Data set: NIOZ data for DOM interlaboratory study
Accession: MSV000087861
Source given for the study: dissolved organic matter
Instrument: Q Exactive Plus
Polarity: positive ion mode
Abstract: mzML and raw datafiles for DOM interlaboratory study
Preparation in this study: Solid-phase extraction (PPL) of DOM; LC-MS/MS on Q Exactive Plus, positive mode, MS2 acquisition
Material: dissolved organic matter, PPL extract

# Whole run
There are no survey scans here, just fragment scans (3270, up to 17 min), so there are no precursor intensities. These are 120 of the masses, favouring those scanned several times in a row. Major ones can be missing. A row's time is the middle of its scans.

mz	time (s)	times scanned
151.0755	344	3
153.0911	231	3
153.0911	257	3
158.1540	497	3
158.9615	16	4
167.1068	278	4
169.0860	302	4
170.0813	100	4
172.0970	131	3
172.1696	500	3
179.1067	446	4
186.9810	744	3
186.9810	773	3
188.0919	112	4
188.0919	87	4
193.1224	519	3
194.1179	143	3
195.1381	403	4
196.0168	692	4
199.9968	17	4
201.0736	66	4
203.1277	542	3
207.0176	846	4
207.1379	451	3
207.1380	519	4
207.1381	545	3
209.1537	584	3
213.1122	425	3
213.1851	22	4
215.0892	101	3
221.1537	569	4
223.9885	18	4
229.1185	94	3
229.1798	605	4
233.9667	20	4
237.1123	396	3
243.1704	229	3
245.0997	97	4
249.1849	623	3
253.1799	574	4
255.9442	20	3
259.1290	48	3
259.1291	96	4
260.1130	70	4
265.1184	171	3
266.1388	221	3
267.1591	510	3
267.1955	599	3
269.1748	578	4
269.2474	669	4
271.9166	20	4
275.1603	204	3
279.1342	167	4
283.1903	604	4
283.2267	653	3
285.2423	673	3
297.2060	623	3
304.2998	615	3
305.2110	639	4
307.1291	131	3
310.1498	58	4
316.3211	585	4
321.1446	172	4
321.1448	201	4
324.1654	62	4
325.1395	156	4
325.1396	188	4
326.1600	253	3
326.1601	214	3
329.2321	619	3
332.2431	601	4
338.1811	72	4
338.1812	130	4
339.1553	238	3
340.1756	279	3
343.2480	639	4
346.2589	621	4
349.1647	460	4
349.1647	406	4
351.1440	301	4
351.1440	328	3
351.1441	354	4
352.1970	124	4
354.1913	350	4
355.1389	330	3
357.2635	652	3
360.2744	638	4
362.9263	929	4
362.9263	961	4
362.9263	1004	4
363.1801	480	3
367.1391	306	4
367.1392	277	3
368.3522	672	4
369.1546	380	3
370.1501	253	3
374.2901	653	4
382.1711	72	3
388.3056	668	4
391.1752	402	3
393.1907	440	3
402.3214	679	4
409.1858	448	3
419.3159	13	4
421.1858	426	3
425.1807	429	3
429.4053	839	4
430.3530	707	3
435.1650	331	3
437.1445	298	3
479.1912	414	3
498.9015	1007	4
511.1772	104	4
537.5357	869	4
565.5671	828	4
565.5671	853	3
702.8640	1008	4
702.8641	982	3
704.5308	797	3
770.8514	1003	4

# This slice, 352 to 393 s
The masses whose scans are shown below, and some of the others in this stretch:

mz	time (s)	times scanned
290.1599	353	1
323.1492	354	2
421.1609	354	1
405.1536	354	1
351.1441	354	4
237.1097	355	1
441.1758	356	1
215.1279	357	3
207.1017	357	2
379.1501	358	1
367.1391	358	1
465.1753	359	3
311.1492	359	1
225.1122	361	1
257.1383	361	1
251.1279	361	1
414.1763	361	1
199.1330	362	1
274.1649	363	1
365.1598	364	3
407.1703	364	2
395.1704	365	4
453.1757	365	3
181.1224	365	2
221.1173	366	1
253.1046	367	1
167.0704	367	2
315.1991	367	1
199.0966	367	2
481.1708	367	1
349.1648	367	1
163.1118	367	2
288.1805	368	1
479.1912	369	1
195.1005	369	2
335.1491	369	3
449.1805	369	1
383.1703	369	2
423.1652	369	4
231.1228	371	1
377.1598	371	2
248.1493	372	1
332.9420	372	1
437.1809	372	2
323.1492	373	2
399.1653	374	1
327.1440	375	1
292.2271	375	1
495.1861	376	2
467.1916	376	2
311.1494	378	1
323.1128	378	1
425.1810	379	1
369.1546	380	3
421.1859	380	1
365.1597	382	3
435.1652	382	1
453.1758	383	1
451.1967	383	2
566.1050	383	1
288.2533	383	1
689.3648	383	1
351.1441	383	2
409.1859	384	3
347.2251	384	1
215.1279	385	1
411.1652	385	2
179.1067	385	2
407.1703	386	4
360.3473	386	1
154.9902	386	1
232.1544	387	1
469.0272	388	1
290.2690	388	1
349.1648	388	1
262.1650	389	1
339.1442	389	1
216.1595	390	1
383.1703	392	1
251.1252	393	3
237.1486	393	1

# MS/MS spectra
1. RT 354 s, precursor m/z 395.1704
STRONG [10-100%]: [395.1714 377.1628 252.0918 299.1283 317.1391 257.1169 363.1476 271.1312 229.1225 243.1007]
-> C20H27O8+; most likely C20H26O8 as [M+H]+. No structure assigned.
Peaks:
  229.1225: C15H17O2+
  299.1283: C18H19O4+
  317.1391: C18H21O5+
  395.1714: C20H27O8+ precursor

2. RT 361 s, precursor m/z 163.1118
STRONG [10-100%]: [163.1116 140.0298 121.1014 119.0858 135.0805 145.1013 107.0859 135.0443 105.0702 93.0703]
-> Composition C11H15O+; not identified further.
Peaks:
  93.0703: C7H9+
  105.0702: C8H9+
  107.0859: C8H11+
  119.0858: C9H11+
  121.1014: C9H13+
  135.0805: C9H11O+
  145.1013: C11H13+
  163.1116: C11H15O+ precursor

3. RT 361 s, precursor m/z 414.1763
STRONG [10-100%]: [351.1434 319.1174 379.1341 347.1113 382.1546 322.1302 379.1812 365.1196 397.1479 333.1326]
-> Ion formula probably C19H28NO9+. Another ion of the same compound would help confirm this.

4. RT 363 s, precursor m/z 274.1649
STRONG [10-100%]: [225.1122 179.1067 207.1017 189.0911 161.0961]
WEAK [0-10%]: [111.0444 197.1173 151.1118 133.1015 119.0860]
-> Composition C13H24NO5+; not identified further.
Peaks:
  111.0444: C6H7O2+
  119.0860: C9H11+
  133.1015: C10H13+
  151.1118: C10H15O+
  161.0961: C11H13O+
  179.1067: C11H15O2+
  189.0911: C12H13O2+
  197.1173: C11H17O3+
  207.1017: C12H15O3+
  225.1122: C12H17O4+

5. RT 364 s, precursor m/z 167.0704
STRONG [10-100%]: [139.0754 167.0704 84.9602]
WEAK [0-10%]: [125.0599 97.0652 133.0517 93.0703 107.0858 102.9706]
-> Ion formula probably C9H11O3+.
Peaks:
  97.0652: C6H9O+
  125.0599: C7H9O2+
  139.0754: C8H11O2+
  167.0704: C9H11O3+ precursor

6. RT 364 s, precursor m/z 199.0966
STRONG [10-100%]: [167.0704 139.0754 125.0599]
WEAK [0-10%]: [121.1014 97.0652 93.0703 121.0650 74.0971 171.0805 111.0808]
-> C10H15O4+; most likely C10H14O4 as [M+H]+. No structure assigned.
Peaks:
  97.0652: C6H9O+
  121.1014: C9H13+
  125.0599: C7H9O2+
  139.0754: C8H11O2+
  167.0704: C9H11O3+

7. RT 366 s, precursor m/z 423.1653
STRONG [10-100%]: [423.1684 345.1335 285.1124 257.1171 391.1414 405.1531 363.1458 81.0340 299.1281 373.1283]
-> C21H27O9+; most likely C21H26O9 as [M+H]+. No structure assigned.
Peaks:
  81.0340: C5H5O+
  257.1171: C16H17O3+
  285.1124: C17H17O4+
  299.1281: C18H19O4+
  345.1335: C19H21O6+
  363.1458: C19H23O7+
  373.1283: C20H21O7+
  423.1684: C21H27O9+ precursor

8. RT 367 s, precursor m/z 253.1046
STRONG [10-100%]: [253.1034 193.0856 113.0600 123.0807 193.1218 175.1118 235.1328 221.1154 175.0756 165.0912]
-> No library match. Formula: undetermined. Low-mass fragments fit 123.0807 C8H11O+, 113.0600 C6H9O2+.

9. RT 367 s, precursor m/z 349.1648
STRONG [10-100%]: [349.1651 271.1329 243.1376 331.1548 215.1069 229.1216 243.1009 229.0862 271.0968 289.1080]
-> Composition C19H25O6+; not identified further.
Peaks:
  215.1069: C14H15O2+
  229.0862: C14H13O3+
  271.0968: C16H15O4+
  271.1329: C17H19O3+
  289.1080: C16H17O5+
  331.1548: C19H23O5+
  349.1651: C19H25O6+ precursor

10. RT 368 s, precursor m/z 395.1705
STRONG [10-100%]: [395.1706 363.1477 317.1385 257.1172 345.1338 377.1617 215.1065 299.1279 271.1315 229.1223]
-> C20H27O8+; most likely C20H26O8 as [M+H]+. No structure assigned.
Peaks:
  215.1065: C14H15O2+
  229.1223: C15H17O2+
  257.1172: C16H17O3+
  299.1279: C18H19O4+
  317.1385: C18H21O5+
  345.1338: C19H21O6+
  377.1617: C20H25O7+
  395.1706: C20H27O8+ precursor

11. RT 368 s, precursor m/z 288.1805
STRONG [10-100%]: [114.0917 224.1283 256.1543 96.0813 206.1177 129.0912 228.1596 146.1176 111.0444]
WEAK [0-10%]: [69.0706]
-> C14H26NO5+; most likely C14H25NO5 as [M+H]+. No structure assigned. Likely class: Fatty Acyls.
Peaks:
  69.0706: C5H9+
  96.0813: C6H10N+
  111.0444: C6H7O2+
  114.0917: C6H12NO+
  129.0912: C7H13O2+
  146.1176: C7H16NO2+
  206.1177: C12H16NO2+
  224.1283: C12H18NO3+
  228.1596: C12H22NO3+
  256.1543: C13H22NO4+
Candidates for C14H25NO5 [M+H]+, with the chance of each:
  COC(=O)CCCCCNC(=O)CCCCCC(=O)O (in silico) 10%
  COC(=O)CCCCCNC(=O)CCCCC(=O)OC (in silico) 5%
  none of these 85%

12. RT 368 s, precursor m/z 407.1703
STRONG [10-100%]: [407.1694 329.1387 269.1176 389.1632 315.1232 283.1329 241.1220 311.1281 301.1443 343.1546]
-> Tentatively Ailantinol A, COC(=O)C(C)C1CC(=O)OC2CC3C(C)=CC(=O)C(O)C3(C)C3C(=O)OCC213 or a related isomer (C21H26O8, [M+H]+).
Peaks:
  241.1220: C16H17O2+
  269.1176: C17H17O3+
  283.1329: C18H19O3+
  301.1443: C18H21O4+
  311.1281: C19H19O4+
  315.1232: C18H19O5+
  329.1387: C19H21O5+
  343.1546: C20H23O5+
  407.1694: C21H27O8+ precursor
Candidates for C21H26O8 [M+H]+, with the chance of each:
  Ailantinol A, COC(=O)C(C)C1CC(=O)OC2CC3C(C)=CC(=O)C(O)C3(C)C3C(=O)OCC213 14%
  none of these 86%

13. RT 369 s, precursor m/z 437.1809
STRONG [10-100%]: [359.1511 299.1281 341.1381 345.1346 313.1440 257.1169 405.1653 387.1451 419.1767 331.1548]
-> C22H29O9+; most likely C22H28O9 as [M+H]+. No structure assigned.
Peaks:
  299.1281: C18H19O4+
  313.1440: C19H21O4+
  331.1548: C19H23O5+
  345.1346: C19H21O6+
  359.1511: C20H23O6+
  387.1451: C21H23O7+

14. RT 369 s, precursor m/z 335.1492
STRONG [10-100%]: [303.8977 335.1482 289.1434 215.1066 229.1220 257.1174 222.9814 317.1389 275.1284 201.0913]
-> Ion formula probably C18H23O6+.
Peaks:
  201.0913: C13H13O2+
  215.1066: C14H15O2+
  229.1220: C15H17O2+
  257.1174: C16H17O3+
  275.1284: C16H19O4+
  289.1434: C17H21O4+
  317.1389: C18H21O5+
  335.1482: C18H23O6+ precursor

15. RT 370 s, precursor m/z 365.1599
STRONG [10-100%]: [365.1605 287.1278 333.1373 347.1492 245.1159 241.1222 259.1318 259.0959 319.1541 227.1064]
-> C19H25O7+; most likely C19H24O7 as [M+H]+. No structure assigned.
Peaks:
  227.1064: C15H15O2+
  241.1222: C16H17O2+
  287.1278: C17H19O4+
  319.1541: C18H23O5+
  347.1492: C19H23O6+
  365.1605: C19H25O7+ precursor

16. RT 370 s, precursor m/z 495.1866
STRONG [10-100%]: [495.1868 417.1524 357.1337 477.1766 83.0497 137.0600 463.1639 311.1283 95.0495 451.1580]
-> Ion formula probably C24H31O11+.
Peaks:
  83.0497: C5H7O+
  95.0495: C6H7O+
  137.0600: C8H9O2+
  311.1283: C19H19O4+
  357.1337: C20H21O6+
  477.1766: C24H29O10+
  495.1868: C24H31O11+ precursor

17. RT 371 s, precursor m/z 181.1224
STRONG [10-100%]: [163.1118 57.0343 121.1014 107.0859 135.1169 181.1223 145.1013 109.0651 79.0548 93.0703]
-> [M+H]+ of C11H16O2, probably Dihydroactinidiolide, CC1(C)CCCC2(C)OC(=O)C=C12. Likely class: Benzofurans.
Peaks:
  57.0343: C3H5O+
  79.0548: C6H7+
  93.0703: C7H9+
  107.0859: C8H11+
  109.0651: C7H9O+
  121.1014: C9H13+
  135.1169: C10H15+
  145.1013: C11H13+
  163.1118: C11H15O+
  181.1223: C11H17O2+ precursor
Candidates for C11H16O2 [M+H]+, with the chance of each:
  Dihydroactinidiolide, CC1(C)CCCC2(C)OC(=O)C=C12 78%
  none of these 22%

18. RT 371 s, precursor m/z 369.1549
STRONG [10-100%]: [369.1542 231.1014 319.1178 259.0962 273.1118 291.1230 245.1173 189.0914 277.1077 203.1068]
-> C18H25O8+; most likely C18H24O8 as [M+H]+. No structure assigned.
Peaks:
  189.0914: C12H13O2+
  203.1068: C13H15O2+
  231.1014: C14H15O3+
  245.1173: C15H17O3+
  277.1077: C15H17O5+
  291.1230: C16H19O5+
  319.1178: C17H19O6+
  369.1542: C18H25O8+ precursor

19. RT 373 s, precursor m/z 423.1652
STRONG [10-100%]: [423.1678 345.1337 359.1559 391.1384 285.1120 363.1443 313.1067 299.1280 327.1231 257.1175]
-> C21H27O9+; most likely C21H26O9 as [M+H]+. No structure assigned.
Peaks:
  257.1175: C16H17O3+
  285.1120: C17H17O4+
  299.1280: C18H19O4+
  327.1231: C19H19O5+
  345.1337: C19H21O6+
  363.1443: C19H23O7+
  423.1678: C21H27O9+ precursor

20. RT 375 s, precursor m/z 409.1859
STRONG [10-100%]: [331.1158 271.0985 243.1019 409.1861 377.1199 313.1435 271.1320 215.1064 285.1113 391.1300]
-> Composition C21H29O8+; not identified further. This scan alone may not settle the call.

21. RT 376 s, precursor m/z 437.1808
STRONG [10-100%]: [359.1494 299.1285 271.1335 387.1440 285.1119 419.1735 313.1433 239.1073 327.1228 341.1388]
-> C22H29O9+; most likely C22H28O9 as [M+H]+. No structure assigned.
Peaks:
  239.1073: C16H15O2+
  271.1335: C17H19O3+
  299.1285: C18H19O4+
  327.1228: C19H19O5+
  341.1388: C20H21O5+
  359.1494: C20H23O6+
  387.1440: C21H23O7+

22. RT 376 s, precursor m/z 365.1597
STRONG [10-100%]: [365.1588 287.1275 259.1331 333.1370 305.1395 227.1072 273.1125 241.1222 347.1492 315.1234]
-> C19H25O7+; most likely C19H24O7 as [M+H]+. No structure assigned.
Peaks:
  227.1072: C15H15O2+
  241.1222: C16H17O2+
  259.1331: C16H19O3+
  273.1125: C16H17O4+
  305.1395: C17H21O5+
  315.1234: C18H19O5+
  347.1492: C19H23O6+
  365.1588: C19H25O7+ precursor

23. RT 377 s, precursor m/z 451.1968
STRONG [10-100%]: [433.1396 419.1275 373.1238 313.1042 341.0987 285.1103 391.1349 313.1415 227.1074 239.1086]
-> Ion formula probably C23H31O9+. This scan alone may not settle the call.

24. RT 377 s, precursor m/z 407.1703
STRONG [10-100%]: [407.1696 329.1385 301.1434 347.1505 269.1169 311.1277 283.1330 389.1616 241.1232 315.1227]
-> C21H27O8+; most likely C21H26O8 as [M+H]+. No structure assigned.
Peaks:
  241.1232: C16H17O2+
  283.1330: C18H19O3+
  301.1434: C18H21O4+
  315.1227: C18H19O5+
  329.1385: C19H21O5+
  347.1505: C19H23O6+
  389.1616: C21H25O7+
  407.1696: C21H27O8+ precursor

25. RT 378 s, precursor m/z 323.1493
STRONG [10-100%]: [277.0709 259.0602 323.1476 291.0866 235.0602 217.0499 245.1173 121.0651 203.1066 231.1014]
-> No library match. Formula: undetermined. Low-mass fragments fit 121.0651 C8H9O+.

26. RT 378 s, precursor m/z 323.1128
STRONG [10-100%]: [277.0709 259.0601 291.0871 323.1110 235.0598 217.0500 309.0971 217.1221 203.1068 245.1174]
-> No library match. Tentative formulas, best first: C16H19O7+, score 0.74. If C16H19O7+: assigned product ions: 309.0971 C15H17O7+, 291.0871 C15H15O6+, 277.0709 C14H13O6+, 259.0601 C14H11O5+, 245.1174 C15H17O3+, 235.0598 C12H11O5+, 217.1221 C14H17O2+, 217.0500 C12H9O4+, 203.1068 C13H15O2+. Mass differences fit CH4O to 291.0871, C2H6O to 277.0709.

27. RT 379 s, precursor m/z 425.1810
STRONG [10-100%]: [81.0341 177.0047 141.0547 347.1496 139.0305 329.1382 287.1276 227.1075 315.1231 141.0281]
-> C21H29O9+; most likely C21H28O9 as [M+H]+. No structure assigned.

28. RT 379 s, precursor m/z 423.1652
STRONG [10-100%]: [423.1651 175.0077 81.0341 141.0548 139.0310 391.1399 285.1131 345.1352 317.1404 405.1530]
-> C21H27O9+; most likely C21H26O9 as [M+H]+. No structure assigned.
Peaks:
  81.0341: C5H5O+
  141.0548: C7H9O3+
  285.1131: C17H17O4+
  345.1352: C19H21O6+
  391.1399: C20H23O8+
  423.1651: C21H27O9+ precursor

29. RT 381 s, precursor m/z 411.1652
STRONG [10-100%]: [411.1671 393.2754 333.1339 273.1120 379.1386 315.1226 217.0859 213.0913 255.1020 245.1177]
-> C20H27O9+; most likely C20H26O9 as [M+H]+. No structure assigned.
Peaks:
  213.0913: C14H13O2+
  217.0859: C13H13O3+
  245.1177: C15H17O3+
  273.1120: C16H17O4+
  333.1339: C18H21O6+
  411.1671: C20H27O9+ precursor

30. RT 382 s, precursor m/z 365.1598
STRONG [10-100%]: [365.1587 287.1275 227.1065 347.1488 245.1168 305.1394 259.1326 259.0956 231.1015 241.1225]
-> C19H25O7+; most likely C19H24O7 as [M+H]+. No structure assigned.
Peaks:
  227.1065: C15H15O2+
  231.1015: C14H15O3+
  241.1225: C16H17O2+
  305.1394: C17H21O5+
  365.1587: C19H25O7+ precursor

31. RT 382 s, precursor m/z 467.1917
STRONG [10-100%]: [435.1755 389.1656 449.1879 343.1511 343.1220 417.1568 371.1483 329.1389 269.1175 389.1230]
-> Ion formula probably C23H31O10+.
Peaks:
  269.1175: C17H17O3+
  329.1389: C19H21O5+
  417.1568: C22H25O8+

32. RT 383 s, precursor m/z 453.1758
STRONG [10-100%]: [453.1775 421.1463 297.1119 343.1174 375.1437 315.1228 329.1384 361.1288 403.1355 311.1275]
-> Ion formula probably C22H29O10+.
Peaks:
  315.1228: C18H19O5+
  329.1384: C19H21O5+
  361.1288: C19H21O7+
  453.1775: C22H29O10+ precursor

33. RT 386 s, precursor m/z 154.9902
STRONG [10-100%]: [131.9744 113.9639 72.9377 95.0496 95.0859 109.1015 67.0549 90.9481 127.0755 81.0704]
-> Likely iron adduct ion: FeC4H7N2O+. This scan alone may not settle the call.

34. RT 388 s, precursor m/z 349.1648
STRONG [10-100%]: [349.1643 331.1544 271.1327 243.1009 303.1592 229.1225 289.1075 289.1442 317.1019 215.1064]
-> C19H25O6+; most likely C19H24O6 as [M+H]+. No structure assigned.
Peaks:
  215.1064: C14H15O2+
  229.1225: C15H17O2+
  271.1327: C17H19O3+
  289.1075: C16H17O5+
  289.1442: C17H21O4+
  303.1592: C18H23O4+
  331.1544: C19H23O5+
  349.1643: C19H25O6+ precursor

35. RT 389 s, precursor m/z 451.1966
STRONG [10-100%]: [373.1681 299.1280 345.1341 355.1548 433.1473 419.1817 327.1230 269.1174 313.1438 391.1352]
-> Ion formula probably C23H31O9+.
Peaks:
  269.1174: C17H17O3+
  299.1280: C18H19O4+
  313.1438: C19H21O4+
  345.1341: C19H21O6+
  355.1548: C21H23O5+

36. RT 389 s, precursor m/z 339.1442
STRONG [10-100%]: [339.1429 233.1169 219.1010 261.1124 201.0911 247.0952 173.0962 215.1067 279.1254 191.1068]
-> C17H23O7+; most likely C17H22O7 as [M+H]+. No structure assigned.
Peaks:
  173.0962: C12H13O+
  191.1068: C12H15O2+
  201.0911: C13H13O2+
  215.1067: C14H15O2+
  261.1124: C15H17O4+
  339.1429: C17H23O7+ precursor

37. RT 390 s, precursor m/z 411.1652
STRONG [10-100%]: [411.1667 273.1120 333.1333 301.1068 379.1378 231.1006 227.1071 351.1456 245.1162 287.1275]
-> C20H27O9+; most likely C20H26O9 as [M+H]+. No structure assigned.
Peaks:
  227.1071: C15H15O2+
  273.1120: C16H17O4+
  333.1333: C18H21O6+
  351.1456: C18H23O7+
  411.1667: C20H27O9+ precursor

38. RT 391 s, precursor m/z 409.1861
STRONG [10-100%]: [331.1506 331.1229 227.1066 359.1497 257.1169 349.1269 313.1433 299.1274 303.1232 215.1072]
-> C21H29O8+; most likely C21H28O8 as [M+H]+. No structure assigned.

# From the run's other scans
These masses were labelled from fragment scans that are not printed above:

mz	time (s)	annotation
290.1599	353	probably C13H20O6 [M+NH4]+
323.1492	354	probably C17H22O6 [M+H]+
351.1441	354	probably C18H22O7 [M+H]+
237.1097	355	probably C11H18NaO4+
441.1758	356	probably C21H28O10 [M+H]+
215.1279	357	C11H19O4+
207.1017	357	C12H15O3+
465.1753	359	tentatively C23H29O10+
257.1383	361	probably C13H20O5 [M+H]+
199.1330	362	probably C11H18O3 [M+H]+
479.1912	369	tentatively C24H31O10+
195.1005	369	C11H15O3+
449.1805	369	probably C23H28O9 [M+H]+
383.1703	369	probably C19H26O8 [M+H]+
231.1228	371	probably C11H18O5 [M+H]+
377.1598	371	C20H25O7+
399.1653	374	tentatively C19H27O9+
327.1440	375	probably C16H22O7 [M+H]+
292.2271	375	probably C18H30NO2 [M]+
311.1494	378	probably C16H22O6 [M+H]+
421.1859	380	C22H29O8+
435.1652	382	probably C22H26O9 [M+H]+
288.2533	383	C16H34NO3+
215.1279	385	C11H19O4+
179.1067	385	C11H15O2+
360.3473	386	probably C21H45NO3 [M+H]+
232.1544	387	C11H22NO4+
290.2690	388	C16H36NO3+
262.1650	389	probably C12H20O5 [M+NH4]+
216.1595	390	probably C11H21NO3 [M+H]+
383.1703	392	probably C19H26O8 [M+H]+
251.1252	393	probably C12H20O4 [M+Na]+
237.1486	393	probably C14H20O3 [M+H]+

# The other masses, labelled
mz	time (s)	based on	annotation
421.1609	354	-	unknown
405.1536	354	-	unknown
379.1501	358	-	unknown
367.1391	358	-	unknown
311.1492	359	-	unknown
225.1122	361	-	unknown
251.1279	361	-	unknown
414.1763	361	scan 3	tentatively C19H28NO9+
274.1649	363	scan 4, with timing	probably [M+NH4]+ of the molecule that gives 257.1383 (C13H20O5)
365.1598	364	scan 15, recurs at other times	probably C19H24O7 [M+H]+ (perhaps background, or a peak's tail)
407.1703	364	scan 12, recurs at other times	tentatively Ailantinol A or an isomer, C21H26O8 [M+H]+ (perhaps background, or a peak's tail)
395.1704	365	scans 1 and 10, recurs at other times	probably C20H26O8 [M+H]+ (perhaps background, or a peak's tail)
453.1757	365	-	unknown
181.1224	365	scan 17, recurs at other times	likely Dihydroactinidiolide, C11H16O2 [M+H]+ (perhaps background, or a peak's tail)
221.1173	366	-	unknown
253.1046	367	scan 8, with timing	probably [M+Na]+ of the molecule that gives 231.1228 (C11H18O5)
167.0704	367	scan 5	tentatively C9H11O3+
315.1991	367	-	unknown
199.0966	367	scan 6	probably C10H14O4 [M+H]+
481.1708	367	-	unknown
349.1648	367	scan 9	C19H25O6+
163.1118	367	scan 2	C11H15O+
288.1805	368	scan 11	probably C14H25NO5 [M+H]+
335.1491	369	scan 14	tentatively C18H23O6+
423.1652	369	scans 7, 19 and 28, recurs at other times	probably C21H26O9 [M+H]+ (perhaps background, or a peak's tail)
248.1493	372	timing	probably [M+NH4]+ of the molecule that gives 231.1228 (C11H18O5)
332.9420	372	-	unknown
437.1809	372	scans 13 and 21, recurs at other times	probably C22H28O9 [M+H]+ (perhaps background, or a peak's tail)
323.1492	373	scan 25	unknown
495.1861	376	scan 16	tentatively C24H31O11+
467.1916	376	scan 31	tentatively C23H31O10+
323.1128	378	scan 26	unknown
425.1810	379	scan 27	probably C21H28O9 [M+H]+
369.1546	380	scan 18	probably C18H24O8 [M+H]+
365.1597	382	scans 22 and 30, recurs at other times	probably C19H24O7 [M+H]+ (perhaps background, or a peak's tail)
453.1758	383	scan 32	tentatively C22H29O10+
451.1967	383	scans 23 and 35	tentatively C23H31O9+
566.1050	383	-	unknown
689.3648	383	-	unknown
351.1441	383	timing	probably [M+H-H2O]+ of the molecule that gives 369.1546 (C18H24O8)
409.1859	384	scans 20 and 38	probably C21H28O8 [M+H]+
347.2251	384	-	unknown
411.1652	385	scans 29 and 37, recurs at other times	probably C20H26O9 [M+H]+ (perhaps background, or a peak's tail)
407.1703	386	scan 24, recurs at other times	probably C21H26O8 [M+H]+ (perhaps background, or a peak's tail)
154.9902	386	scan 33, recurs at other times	probably an iron adduct ion (perhaps background, or a peak's tail)
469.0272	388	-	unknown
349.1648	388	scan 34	probably C19H24O6 [M+H]+
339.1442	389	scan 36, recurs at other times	probably C17H22O7 [M+H]+ (perhaps background, or a peak's tail)

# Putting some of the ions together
- At 361 s, 2 masses probably come from one molecule, C13H20O5: 257.1383 [M+H]+ and 274.1649 [M+NH4]+.
- At 371 s, 3 masses probably come from one molecule, C11H18O5: 231.1228 [M+H]+, 253.1046 [M+Na]+ and 248.1493 [M+NH4]+.
- At 380 s, 2 masses probably come from one molecule, C18H24O8: 369.1546 [M+H]+ and 351.1441 [M+H-H2O]+.